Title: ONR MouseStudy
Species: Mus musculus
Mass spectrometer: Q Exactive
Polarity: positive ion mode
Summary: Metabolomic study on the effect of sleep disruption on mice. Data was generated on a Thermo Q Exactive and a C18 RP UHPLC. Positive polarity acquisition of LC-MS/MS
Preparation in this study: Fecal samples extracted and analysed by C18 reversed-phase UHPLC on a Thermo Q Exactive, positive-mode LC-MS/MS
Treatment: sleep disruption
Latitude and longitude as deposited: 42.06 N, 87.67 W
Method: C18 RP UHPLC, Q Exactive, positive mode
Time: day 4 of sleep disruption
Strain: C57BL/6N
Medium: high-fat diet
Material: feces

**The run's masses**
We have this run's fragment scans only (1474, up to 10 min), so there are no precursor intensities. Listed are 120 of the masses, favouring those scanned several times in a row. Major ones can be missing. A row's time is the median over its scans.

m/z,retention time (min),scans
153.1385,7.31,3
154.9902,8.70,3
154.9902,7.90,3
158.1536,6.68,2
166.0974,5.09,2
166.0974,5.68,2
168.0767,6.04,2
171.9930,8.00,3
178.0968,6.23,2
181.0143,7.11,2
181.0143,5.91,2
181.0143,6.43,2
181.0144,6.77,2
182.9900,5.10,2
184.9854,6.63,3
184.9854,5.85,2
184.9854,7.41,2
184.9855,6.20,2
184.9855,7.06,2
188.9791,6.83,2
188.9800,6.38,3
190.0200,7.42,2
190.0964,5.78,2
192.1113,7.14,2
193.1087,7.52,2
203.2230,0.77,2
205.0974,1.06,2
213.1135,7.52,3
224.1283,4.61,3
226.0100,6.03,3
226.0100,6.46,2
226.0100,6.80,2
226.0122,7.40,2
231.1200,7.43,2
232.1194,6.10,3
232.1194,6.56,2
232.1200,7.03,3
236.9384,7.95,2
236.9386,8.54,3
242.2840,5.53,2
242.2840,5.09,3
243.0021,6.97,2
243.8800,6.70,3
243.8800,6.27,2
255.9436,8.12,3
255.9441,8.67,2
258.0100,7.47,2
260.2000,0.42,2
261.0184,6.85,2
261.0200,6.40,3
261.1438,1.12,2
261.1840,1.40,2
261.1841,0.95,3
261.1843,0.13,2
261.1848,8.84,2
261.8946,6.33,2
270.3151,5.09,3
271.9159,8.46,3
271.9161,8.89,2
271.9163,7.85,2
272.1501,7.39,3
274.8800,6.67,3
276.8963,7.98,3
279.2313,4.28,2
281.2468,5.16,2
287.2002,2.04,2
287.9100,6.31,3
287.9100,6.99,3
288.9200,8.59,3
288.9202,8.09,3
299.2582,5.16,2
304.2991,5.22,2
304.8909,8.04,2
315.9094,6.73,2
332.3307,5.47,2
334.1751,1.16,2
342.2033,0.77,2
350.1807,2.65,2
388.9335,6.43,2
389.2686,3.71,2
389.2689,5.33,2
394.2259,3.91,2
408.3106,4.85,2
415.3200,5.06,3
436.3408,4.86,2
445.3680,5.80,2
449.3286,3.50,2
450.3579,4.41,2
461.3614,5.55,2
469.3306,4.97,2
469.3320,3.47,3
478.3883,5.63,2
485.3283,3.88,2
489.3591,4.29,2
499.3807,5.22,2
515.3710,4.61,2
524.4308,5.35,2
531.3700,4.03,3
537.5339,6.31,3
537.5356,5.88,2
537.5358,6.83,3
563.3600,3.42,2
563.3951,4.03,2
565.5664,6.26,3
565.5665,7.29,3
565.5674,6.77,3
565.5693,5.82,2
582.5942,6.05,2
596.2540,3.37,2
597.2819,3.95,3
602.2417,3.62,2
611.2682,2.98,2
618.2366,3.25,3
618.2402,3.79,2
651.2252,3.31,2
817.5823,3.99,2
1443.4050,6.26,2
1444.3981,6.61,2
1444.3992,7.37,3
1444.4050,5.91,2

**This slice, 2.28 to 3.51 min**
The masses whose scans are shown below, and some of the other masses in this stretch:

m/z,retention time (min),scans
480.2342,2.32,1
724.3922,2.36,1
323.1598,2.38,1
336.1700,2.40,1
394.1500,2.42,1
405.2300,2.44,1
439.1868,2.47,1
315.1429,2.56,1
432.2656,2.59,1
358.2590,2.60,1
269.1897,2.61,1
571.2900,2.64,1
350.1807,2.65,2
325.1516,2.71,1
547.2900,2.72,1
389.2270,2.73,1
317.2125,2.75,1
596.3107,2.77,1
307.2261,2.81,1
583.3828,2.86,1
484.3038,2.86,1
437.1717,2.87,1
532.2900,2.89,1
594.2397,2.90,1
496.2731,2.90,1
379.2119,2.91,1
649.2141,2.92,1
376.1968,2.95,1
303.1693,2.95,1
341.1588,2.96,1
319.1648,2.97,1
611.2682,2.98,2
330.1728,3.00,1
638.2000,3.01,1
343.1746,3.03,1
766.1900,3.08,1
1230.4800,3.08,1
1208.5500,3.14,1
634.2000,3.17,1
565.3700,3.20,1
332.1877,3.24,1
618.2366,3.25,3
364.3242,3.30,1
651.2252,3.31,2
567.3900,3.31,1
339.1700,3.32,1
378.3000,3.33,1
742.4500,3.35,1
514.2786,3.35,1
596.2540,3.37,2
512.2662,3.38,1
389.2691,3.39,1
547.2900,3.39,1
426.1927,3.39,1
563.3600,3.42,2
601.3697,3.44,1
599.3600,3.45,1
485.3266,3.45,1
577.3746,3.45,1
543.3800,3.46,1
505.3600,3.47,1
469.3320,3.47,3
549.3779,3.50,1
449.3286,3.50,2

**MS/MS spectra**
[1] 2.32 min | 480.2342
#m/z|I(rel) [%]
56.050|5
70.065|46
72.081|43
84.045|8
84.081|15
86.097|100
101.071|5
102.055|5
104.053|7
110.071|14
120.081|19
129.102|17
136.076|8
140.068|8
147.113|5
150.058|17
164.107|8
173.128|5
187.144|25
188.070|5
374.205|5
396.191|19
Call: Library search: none. No confident formula. By mass alone: 120.081 C8H10N+, 101.071 C4H9N2O+, 86.097 C5H12N+, 84.081 C5H10N+, 84.045 C4H6NO+, 72.081 C4H10N+, 70.065 C4H8N+.

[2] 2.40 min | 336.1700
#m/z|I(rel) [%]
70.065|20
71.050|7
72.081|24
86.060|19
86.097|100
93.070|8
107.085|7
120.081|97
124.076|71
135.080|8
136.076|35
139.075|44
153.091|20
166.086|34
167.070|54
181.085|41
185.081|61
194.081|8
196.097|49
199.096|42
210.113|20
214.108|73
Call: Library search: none. No confident formula. By mass alone: 120.081 C8H10N+, 107.085 C8H11+, 93.070 C7H9+, 86.097 C5H12N+, 86.060 C4H8NO+, 72.081 C4H10N+, 71.050 C4H7O+, 70.065 C4H8N+.

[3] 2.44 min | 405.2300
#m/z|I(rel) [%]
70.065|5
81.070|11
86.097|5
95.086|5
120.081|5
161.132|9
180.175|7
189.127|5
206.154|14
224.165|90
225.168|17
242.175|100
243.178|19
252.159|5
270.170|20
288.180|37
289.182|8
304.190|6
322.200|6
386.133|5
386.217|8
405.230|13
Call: Tentative composition C19H34NO8+. The selected precursor is its M+1 isotope peak.

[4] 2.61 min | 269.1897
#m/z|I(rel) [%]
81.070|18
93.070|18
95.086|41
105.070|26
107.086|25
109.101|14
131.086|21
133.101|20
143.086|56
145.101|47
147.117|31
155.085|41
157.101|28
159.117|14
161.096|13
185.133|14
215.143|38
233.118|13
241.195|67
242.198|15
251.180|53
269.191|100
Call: The ion is C19H25O+.
Peaks:
81.070 = C6H9+ loss of C13H16O
93.070 = C7H9+ loss of C12H16O
95.086 = C7H11+ loss of C12H14O
105.070 = C8H9+ loss of C11H16O
107.086 = C8H11+ loss of C11H14O
109.101 = C8H13+ loss of C11H12O
131.086 = C10H11+ loss of C9H14O
133.101 = C10H13+ loss of C9H12O
143.086 = C11H11+ loss of C8H14O
145.101 = C11H13+ loss of C8H12O
147.117 = C11H15+ loss of C8H10O
155.085 = C12H11+ loss of C7H14O
157.101 = C12H13+ loss of C7H12O
159.117 = C12H15+ loss of C7H10O
161.096 = C11H13O+ loss of C8H12
185.133 = C14H17+ loss of C5H8O
215.143 = C15H19O+ loss of C4H6
241.195 = C18H25+ loss of CO
251.180 = C19H23+ loss of H2O
269.191 = C19H25O+ (precursor)

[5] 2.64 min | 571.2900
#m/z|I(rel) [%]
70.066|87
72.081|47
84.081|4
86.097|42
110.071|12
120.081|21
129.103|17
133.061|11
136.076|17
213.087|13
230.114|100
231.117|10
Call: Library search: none. No confident formula. By mass alone: 120.081 C8H10N+, 86.097 C5H12N+, 72.081 C4H10N+, 70.066 C4H8N+.

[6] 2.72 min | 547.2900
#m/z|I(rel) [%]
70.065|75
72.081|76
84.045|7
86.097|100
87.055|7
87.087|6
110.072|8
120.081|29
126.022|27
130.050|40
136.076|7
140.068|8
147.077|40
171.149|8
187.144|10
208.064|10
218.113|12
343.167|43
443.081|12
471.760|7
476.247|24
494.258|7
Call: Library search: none. No confident formula. By mass alone: 136.076 C8H10NO+, 130.050 C5H8NO3+, 120.081 C8H10N+, 87.055 C3H7N2O+, 86.097 C5H12N+, 84.045 C4H6NO+, 72.081 C4H10N+, 70.065 C4H8N+.

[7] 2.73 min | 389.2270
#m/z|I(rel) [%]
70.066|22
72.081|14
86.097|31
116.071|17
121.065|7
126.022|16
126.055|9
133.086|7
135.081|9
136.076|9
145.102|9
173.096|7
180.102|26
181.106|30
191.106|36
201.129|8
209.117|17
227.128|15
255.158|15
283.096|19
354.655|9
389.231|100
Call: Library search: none. No confident formula. By mass alone: 145.102 C11H13+, 116.071 C5H10NO2+, 86.097 C5H12N+, 72.081 C4H10N+, 70.066 C4H8N+.

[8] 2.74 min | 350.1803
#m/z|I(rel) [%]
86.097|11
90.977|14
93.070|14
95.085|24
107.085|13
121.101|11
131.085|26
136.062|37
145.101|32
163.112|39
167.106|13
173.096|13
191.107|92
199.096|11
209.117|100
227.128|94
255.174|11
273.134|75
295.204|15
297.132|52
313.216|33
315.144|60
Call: Ion C15H28NO8+, likely [M+NH4]+ of C15H24O8; structure open.
Peaks:
93.070 = C7H9+
95.085 = C7H11+
107.085 = C8H11+
121.101 = C9H13+
131.085 = C10H11+
145.101 = C11H13+
163.112 = C11H15O+
167.106 = C10H15O2+ loss of C5H13NO6
173.096 = C12H13O+
191.107 = C12H15O2+
199.096 = C10H15O4+ loss of C5H13NO4
209.117 = C12H17O3+
227.128 = C12H19O4+ loss of C3H9NO4
273.134 = C13H21O6+ loss of C2H7NO2
297.132 = C15H21O6+ loss of 2 H2O + NH3
315.144 = C15H23O7+ loss of H2O + NH3

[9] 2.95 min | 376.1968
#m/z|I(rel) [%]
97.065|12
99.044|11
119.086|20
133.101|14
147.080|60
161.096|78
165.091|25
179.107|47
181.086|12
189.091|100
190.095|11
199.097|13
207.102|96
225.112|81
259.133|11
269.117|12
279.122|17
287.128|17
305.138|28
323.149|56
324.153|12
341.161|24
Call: Ion C17H30NO8+, likely [M+NH4]+ of C17H26O8; structure open.
Peaks:
97.065 = C6H9O+
99.044 = C5H7O2+
119.086 = C9H11+
133.101 = C10H13+
147.080 = C10H11O+
161.096 = C11H13O+
165.091 = C10H13O2+
179.107 = C11H15O2+ loss of C6H15NO6
181.086 = C10H13O3+ loss of C7H17NO5
189.091 = C12H13O2+
199.097 = C10H15O4+ loss of C7H15NO4
225.112 = C12H17O4+ loss of C5H13NO4
259.133 = C16H19O3+
279.122 = C15H19O5+
287.128 = C17H19O4+
305.138 = C17H21O5+
323.149 = C17H23O6+ loss of 2 H2O + NH3
341.161 = C17H25O7+ loss of H2O + NH3

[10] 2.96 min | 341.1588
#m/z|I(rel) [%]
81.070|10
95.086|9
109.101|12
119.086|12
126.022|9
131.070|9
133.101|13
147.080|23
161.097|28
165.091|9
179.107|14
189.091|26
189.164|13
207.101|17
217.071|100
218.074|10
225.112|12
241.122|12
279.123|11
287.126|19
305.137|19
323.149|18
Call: Appears at about the same time as scan 9, and the two masses fit one molecule, C17H26O8, as [M+NH4]+ there and [M+H-H2O]+ here. The ion is then C17H25O7+.
Peaks:
81.070 = C6H9+
95.086 = C7H11+
109.101 = C8H13+
119.086 = C9H11+
131.070 = C6H11O3+
133.101 = C10H13+
147.080 = C10H11O+ loss of C7H14O6
161.097 = C11H13O+ loss of C6H12O6
165.091 = C10H13O2+ loss of C7H12O5
179.107 = C11H15O2+ loss of C6H10O5
189.091 = C12H13O2+ loss of C5H12O5
189.164 = C14H21+ loss of C3H4O7
207.101 = C12H15O3+ loss of C5H10O4
217.071 = C9H13O6+ loss of C8H12O
225.112 = C12H17O4+ loss of C5H8O3
241.122 = C16H17O2+
279.123 = C15H19O5+ loss of C2H6O2
287.126 = C17H19O4+ loss of 3 H2O
305.137 = C17H21O5+ loss of 2 H2O
323.149 = C17H23O6+ loss of H2O

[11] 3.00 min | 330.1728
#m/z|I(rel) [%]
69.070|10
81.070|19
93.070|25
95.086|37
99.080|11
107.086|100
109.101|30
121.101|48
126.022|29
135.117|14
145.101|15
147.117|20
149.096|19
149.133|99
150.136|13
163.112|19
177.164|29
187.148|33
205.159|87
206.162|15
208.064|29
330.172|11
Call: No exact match. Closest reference: FA 18:3 amide of taurine ([M+H]+ 386.2360), shifted by -56.0626 (-C4H8). So [M+H]+ of C16H27NO4S. The link is tentative.
Peaks:
81.070 = C6H9+
93.070 = C7H9+
95.086 = C7H11+
107.086 = C8H11+
109.101 = C8H13+
121.101 = C9H13+
126.022 = C2H8NO3S+
135.117 = C10H15+ loss of C6H13NO4S
145.101 = C11H13+
147.117 = C11H15+ loss of C5H13NO4S
149.096 = C10H13O+ loss of C6H15NO3S
149.133 = C11H17+ loss of C5H11NO4S
163.112 = C11H15O+ loss of C5H13NO3S
177.164 = C13H21+ loss of C3H7NO4S
187.148 = C14H19+
205.159 = C14H21O+ loss of C2H7NO3S
330.172 = C16H28NO4S+ (precursor)

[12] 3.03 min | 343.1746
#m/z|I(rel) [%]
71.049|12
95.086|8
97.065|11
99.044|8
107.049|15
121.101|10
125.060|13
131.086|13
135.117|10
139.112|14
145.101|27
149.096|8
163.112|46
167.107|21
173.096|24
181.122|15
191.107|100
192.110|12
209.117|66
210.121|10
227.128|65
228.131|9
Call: The ion is C17H27O7+.
Peaks:
71.049 = C4H7O+
95.086 = C7H11+
97.065 = C6H9O+
99.044 = C5H7O2+
107.049 = C7H7O+
121.101 = C9H13+
125.060 = C7H9O2+
131.086 = C10H11+
135.117 = C10H15+
139.112 = C9H15O+
145.101 = C11H13+ loss of C6H14O7
149.096 = C10H13O+ loss of C7H14O6
163.112 = C11H15O+ loss of C6H12O6
167.107 = C10H15O2+ loss of C7H12O5
173.096 = C12H13O+
181.122 = C11H17O2+ loss of C6H10O5
191.107 = C12H15O2+ loss of C5H12O5
209.117 = C12H17O3+ loss of C5H10O4
227.128 = C12H19O4+ loss of C5H8O3

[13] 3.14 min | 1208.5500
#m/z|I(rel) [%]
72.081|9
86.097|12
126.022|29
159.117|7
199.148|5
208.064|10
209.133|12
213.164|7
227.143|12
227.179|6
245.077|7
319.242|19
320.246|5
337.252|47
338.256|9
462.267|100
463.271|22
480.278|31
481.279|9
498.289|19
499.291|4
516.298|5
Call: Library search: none. No confident formula. By mass alone: 159.117 C12H15+, 86.097 C5H12N+, 72.081 C4H10N+.

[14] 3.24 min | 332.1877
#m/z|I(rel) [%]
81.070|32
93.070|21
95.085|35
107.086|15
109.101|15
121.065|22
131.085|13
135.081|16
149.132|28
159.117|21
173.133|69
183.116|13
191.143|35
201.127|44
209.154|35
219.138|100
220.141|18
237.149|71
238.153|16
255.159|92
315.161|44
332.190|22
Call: The ion is C16H30NO4S+.
Peaks:
81.070 = C6H9+
93.070 = C7H9+
95.085 = C7H11+
107.086 = C8H11+
109.101 = C8H13+
121.065 = C8H9O+
131.085 = C10H11+
135.081 = C9H11O+
149.132 = C11H17+ loss of C5H13NO4S
159.117 = C12H15+
173.133 = C13H17+
183.116 = C14H15+
191.143 = C13H19O+
201.127 = C14H17O+
209.154 = C13H21O2+ loss of C3H9NO2S
219.138 = C14H19O2+
237.149 = C14H21O3+
255.159 = C14H23O4+ loss of C2H7NS
315.161 = C16H27O4S+ loss of NH3
332.190 = C16H30NO4S+ (precursor)

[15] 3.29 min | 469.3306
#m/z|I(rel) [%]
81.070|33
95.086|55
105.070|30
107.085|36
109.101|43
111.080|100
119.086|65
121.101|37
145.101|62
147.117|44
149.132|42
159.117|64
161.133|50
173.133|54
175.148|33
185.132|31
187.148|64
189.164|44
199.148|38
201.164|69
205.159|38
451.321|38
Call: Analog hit: Asiatic Acid | CC1CCC2(C(=O)O)CCC3(C)C(=CCC4C5(C)CC(O)C(O)C(C)(CO)C5CCC43C)C2C1C | [M+H-H2O]+ | delta -2.0157 | -H2. That gives C30H45O4+. The formula is firmer than the structure.
Peaks:
81.070 = C6H9+
95.086 = C7H11+
105.070 = C8H9+
107.085 = C8H11+
109.101 = C8H13+
119.086 = C9H11+
121.101 = C9H13+
145.101 = C11H13+
147.117 = C11H15+
149.132 = C11H17+
159.117 = C12H15+
161.133 = C12H17+
173.133 = C13H17+
175.148 = C13H19+
185.132 = C14H17+
187.148 = C14H19+
189.164 = C14H21+
199.148 = C15H19+
201.164 = C15H21+
205.159 = C14H21O+
451.321 = C30H43O3+ loss of H2O

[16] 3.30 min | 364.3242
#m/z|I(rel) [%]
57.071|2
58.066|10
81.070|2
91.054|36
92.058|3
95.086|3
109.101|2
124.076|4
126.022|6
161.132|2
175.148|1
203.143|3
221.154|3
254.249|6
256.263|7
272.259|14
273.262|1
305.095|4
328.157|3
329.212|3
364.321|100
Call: The ion is C23H42NO2+.
Peaks:
57.071 = C4H9+
58.066 = C3H8N+
81.070 = C6H9+
91.054 = C7H7+
95.086 = C7H11+
109.101 = C8H13+
124.076 = C7H10NO+
161.132 = C12H17+
175.148 = C13H19+ loss of C10H23NO2
221.154 = C14H21O2+ loss of C9H21N
254.249 = C16H32NO+ loss of C7H10O
256.263 = C16H34NO+ loss of C7H8O
272.259 = C16H34NO2+ loss of C7H8
364.321 = C23H42NO2+ (precursor)
Chance of each structure for C23H42NO2 [M]+:
benzoxonium chloride, CCCCCCCCCCCC[N+](CCO)(CCO)Cc1ccccc1 (0.14)
C[N+](C)(CCCCCCCCCCCCC(O)CO)Cc1ccccc1 (in silico) (0.05)
other (0.81)

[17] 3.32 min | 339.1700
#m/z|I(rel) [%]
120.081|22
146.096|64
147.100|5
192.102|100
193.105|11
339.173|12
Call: The ion is C20H23N2O3+.
Peaks:
120.081 = C8H10N+
146.096 = C10H12N+ loss of C10H11NO3
192.102 = C11H14NO2+ loss of C9H9NO
339.173 = C20H23N2O3+ (precursor)
Chance of each structure for C20H22N2O3 [M+H]+:
CC(NC(Cc1ccccc1)C(=O)O)C(=O)N1CCc2ccccc21 (in silico) (0.13)
other (0.87)

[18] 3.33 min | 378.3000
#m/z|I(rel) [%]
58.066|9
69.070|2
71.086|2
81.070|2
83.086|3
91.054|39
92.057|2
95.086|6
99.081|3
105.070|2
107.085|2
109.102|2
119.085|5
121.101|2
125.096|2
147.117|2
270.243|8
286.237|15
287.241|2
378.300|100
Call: The ion is C23H40NO3+.
Peaks:
58.066 = C3H8N+
69.070 = C5H9+
71.086 = C5H11+
81.070 = C6H9+
83.086 = C6H11+
91.054 = C7H7+
95.086 = C7H11+
99.081 = C6H11O+
105.070 = C8H9+
107.085 = C8H11+
109.102 = C8H13+
119.085 = C9H11+
121.101 = C9H13+
125.096 = C8H13O+
147.117 = C11H15+
270.243 = C16H32NO2+ loss of C7H8O
286.237 = C16H32NO3+ loss of C7H8
378.300 = C23H40NO3+ (precursor)

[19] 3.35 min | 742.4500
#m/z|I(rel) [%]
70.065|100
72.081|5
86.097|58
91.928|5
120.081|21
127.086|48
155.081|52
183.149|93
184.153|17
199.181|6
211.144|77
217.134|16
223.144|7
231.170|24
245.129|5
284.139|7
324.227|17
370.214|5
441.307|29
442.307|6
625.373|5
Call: Ion C38H60N7O8+, likely [M+H]+ of C38H59N7O8; structure open.
Peaks:
70.065 = C4H8N+
72.081 = C4H10N+
86.097 = C5H12N+
120.081 = C8H10N+
127.086 = C6H11N2O+
155.081 = C7H11N2O2+
183.149 = C10H19N2O+
199.181 = C11H23N2O+
211.144 = C11H19N2O2+
217.134 = C13H17N2O+
223.144 = C12H19N2O2+
231.170 = C11H23N2O3+
245.129 = C14H17N2O2+
284.139 = C16H18N3O2+
324.227 = C17H30N3O3+
370.214 = C21H28N3O3+
441.307 = C22H41N4O5+
442.307 = C26H40N3O3+
Chance of each structure for C38H59N7O8 [M+H]+:
CCC(C)C(NC(=O)C(NC(=O)C1CCCN1C(=O)C(Cc1ccccc1)NC(=O)C1CCCN1C(=O)CN)C(C)CC)C(=O)NC(C(=O)O)C(C)C (0.48)
CCC(C)C(NC(=O)C1CCCN1C(=O)C(Cc1ccccc1)NC(=O)C1CCCN1C(=O)CN)C(=O)NC(CC(C)C)C(=O)NC(C(=O)O)C(C)C (0.12)
other (0.40)

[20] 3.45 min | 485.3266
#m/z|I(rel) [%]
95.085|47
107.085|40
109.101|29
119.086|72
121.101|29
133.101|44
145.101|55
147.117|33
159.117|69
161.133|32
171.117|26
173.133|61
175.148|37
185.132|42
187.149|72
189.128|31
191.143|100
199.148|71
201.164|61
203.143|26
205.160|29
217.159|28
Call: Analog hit: Machaerogenin | CC1(CO)CC2C3=CCC4C5(C)CCC(O)C(C)(C)C5CCC4(C)C3(C)CCC23CC1OC3=O | [M+H]+ | delta +13.9793 | +O -H2. So [M+H]+ of C30H44O5. The link is tentative.
Peaks:
95.085 = C7H11+
107.085 = C8H11+
109.101 = C8H13+
119.086 = C9H11+
121.101 = C9H13+
133.101 = C10H13+
145.101 = C11H13+
147.117 = C11H15+
159.117 = C12H15+
161.133 = C12H17+
171.117 = C13H15+
173.133 = C13H17+
175.148 = C13H19+
185.132 = C14H17+
187.149 = C14H19+
189.128 = C13H17O+
191.143 = C13H19O+
199.148 = C15H19+
201.164 = C15H21+
203.143 = C14H19O+
205.160 = C14H21O+
217.159 = C15H21O+

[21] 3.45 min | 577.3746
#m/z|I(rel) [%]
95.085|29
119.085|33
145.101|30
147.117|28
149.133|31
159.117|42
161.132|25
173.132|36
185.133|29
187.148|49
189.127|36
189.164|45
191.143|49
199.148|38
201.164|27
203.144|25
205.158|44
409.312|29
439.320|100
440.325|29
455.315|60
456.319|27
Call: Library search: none. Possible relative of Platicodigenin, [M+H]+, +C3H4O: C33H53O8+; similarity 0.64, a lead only. Candidate ion formulas, none certain: C33H53O8+ 0.53. Under C33H53O8+: fragment formulas: 455.315 C29H43O4+, 439.320 C29H43O3+, 409.312 C28H41O2+, 205.158 C14H21O+, 203.144 C14H19O+, 201.164 C15H21+, 199.148 C15H19+, 191.143 C13H19O+, 189.164 C14H21+, 189.127 C13H17O+, 187.148 C14H19+, 185.133 C14H17+, 173.132 C13H17+, 161.132 C12H17+, 159.117 C12H15+, 149.133 C11H17+, 147.117 C11H15+, 145.101 C11H13+, 119.085 C9H11+, 95.085 C7H11+.

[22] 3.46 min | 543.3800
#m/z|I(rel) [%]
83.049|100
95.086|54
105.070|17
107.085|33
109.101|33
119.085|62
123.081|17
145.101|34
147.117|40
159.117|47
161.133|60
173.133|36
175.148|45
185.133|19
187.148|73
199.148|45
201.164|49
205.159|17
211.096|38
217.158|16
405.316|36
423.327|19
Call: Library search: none. Candidate ion formulas, none certain: C32H51N2O5+ 0.17. By mass alone: 173.133 C13H17+, 161.133 C12H17+, 159.117 C12H15+, 147.117 C11H15+, 145.101 C11H13+, 119.085 C9H11+, 109.101 C8H13+, 107.085 C8H11+, 105.070 C8H9+, 95.086 C7H11+.

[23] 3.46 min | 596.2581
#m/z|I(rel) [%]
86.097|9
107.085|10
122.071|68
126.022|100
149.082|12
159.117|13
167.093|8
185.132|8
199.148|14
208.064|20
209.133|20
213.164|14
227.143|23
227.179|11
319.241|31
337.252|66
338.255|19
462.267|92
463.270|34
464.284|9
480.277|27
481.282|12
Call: Tentatively 3-Sulfocholyltaurine, CC(CCC(=O)NCCS(=O)(=O)O)C1CCC2C3C(O)CC4CC(OS(=O)(=O)O)CCC4(C)C3CC(O)C12C or a related isomer (C26H45NO10S2, [M+H]+).
Peaks:
86.097 = C5H12N+
107.085 = C8H11+
126.022 = C2H8NO3S+
159.117 = C12H15+
185.132 = C14H17+
199.148 = C15H19+
208.064 = C7H14NO4S+
209.133 = C16H17+
213.164 = C16H21+
227.143 = C16H19O+
227.179 = C17H23+
319.241 = C24H31+
337.252 = C24H33O+
462.267 = C22H40NO9+ loss of C4H6OS2
480.277 = C22H42NO10+ loss of C4H4S2
Chance of each structure for C26H45NO10S2 [M+H]+:
3-Sulfocholyltaurine, CC(CCC(=O)NCCS(=O)(=O)O)C1CCC2C3C(O)CC4CC(OS(=O)(=O)O)CCC4(C)C3CC(O)C12C (0.15)
CC(CCC(=O)NCCS(=O)(=O)O)C1CCC2C3C(OS(=O)(=O)O)CC4CC(O)CCC4(C)C3CC(O)C12C (0.09)
CC(CCC(=O)NCCS(=O)(=O)O)C1CCC2C3C(OS(=O)(=O)O)C(O)C4CC(O)CCC4(C)C3CCC12C (0.05)
other (0.71)

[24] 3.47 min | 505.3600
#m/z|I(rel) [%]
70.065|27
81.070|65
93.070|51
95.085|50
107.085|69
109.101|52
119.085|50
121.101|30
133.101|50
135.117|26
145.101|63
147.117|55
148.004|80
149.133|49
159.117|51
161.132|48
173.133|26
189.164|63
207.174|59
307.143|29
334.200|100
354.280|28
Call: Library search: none. No confident formula. By mass alone: 173.133 C13H17+, 161.132 C12H17+, 159.117 C12H15+, 149.133 C11H17+, 147.117 C11H15+, 145.101 C11H13+, 135.117 C10H15+, 133.101 C10H13+, 121.101 C9H13+, 119.085 C9H11+, 109.101 C8H13+, 107.085 C8H11+, 95.085 C7H11+, 93.070 C7H9+, 81.070 C6H9+, 70.065 C4H8N+.

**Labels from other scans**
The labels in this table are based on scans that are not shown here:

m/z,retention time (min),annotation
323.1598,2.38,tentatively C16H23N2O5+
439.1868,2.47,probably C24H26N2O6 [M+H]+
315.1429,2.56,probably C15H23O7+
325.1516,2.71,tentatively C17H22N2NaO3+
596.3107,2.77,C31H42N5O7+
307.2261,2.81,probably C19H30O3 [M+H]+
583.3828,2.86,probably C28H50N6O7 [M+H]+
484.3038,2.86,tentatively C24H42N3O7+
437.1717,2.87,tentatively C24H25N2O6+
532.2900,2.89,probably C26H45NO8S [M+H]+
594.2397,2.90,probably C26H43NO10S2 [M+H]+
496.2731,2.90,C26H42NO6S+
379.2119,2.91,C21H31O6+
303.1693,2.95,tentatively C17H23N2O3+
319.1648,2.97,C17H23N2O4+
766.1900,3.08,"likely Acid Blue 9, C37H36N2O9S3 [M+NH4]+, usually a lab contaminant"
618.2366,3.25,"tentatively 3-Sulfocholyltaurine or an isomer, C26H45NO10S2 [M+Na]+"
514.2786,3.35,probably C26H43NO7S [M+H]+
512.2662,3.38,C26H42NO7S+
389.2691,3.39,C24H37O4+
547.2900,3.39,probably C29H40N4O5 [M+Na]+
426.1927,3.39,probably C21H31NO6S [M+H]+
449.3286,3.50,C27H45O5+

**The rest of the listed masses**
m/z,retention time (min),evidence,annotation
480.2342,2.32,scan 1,unknown
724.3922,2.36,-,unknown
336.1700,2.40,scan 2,unknown
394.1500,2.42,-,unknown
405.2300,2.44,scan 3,perhaps an isotope peak of C19H34NO8+
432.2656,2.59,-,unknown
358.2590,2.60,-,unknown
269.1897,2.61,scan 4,C19H25O+
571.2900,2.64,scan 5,unknown
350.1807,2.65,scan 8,probably C15H24O8 [M+NH4]+
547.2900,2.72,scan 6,unknown
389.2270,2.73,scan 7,unknown
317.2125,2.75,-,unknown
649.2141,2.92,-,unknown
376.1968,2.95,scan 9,probably C17H26O8 [M+NH4]+
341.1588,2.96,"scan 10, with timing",probably [M+H-H2O]+ of the molecule that gives 376.1968 (C17H26O8)
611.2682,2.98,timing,probably [M+NH4]+ of the molecule that gives 594.2397 (C26H43NO10S2)
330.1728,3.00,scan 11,probably C16H27NO4S [M+H]+
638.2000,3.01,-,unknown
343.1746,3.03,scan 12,C17H27O7+
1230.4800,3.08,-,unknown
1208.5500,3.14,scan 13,unknown
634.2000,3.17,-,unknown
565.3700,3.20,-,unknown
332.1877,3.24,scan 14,C16H30NO4S+
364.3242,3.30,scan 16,C23H42NO2+
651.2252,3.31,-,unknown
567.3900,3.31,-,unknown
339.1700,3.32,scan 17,C20H23N2O3+
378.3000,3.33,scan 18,C23H40NO3+
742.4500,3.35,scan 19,probably C38H59N7O8 [M+H]+
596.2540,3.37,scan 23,"tentatively 3-Sulfocholyltaurine or an isomer, C26H45NO10S2 [M+H]+"
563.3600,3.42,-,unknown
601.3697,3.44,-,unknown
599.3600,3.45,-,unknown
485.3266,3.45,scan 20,probably C30H44O5 [M+H]+
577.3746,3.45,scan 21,unknown
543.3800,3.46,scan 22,unknown
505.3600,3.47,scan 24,unknown
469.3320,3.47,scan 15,C30H45O4+
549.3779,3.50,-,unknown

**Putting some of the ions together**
- At 2.90 min, 2 masses probably come from one molecule, C26H43NO10S2: 594.2397 [M+H]+ and 611.2682 [M+NH4]+.
- At 2.95 min, 2 masses probably come from one molecule, C17H26O8: 376.1968 [M+NH4]+ and 341.1588 [M+H-H2O]+.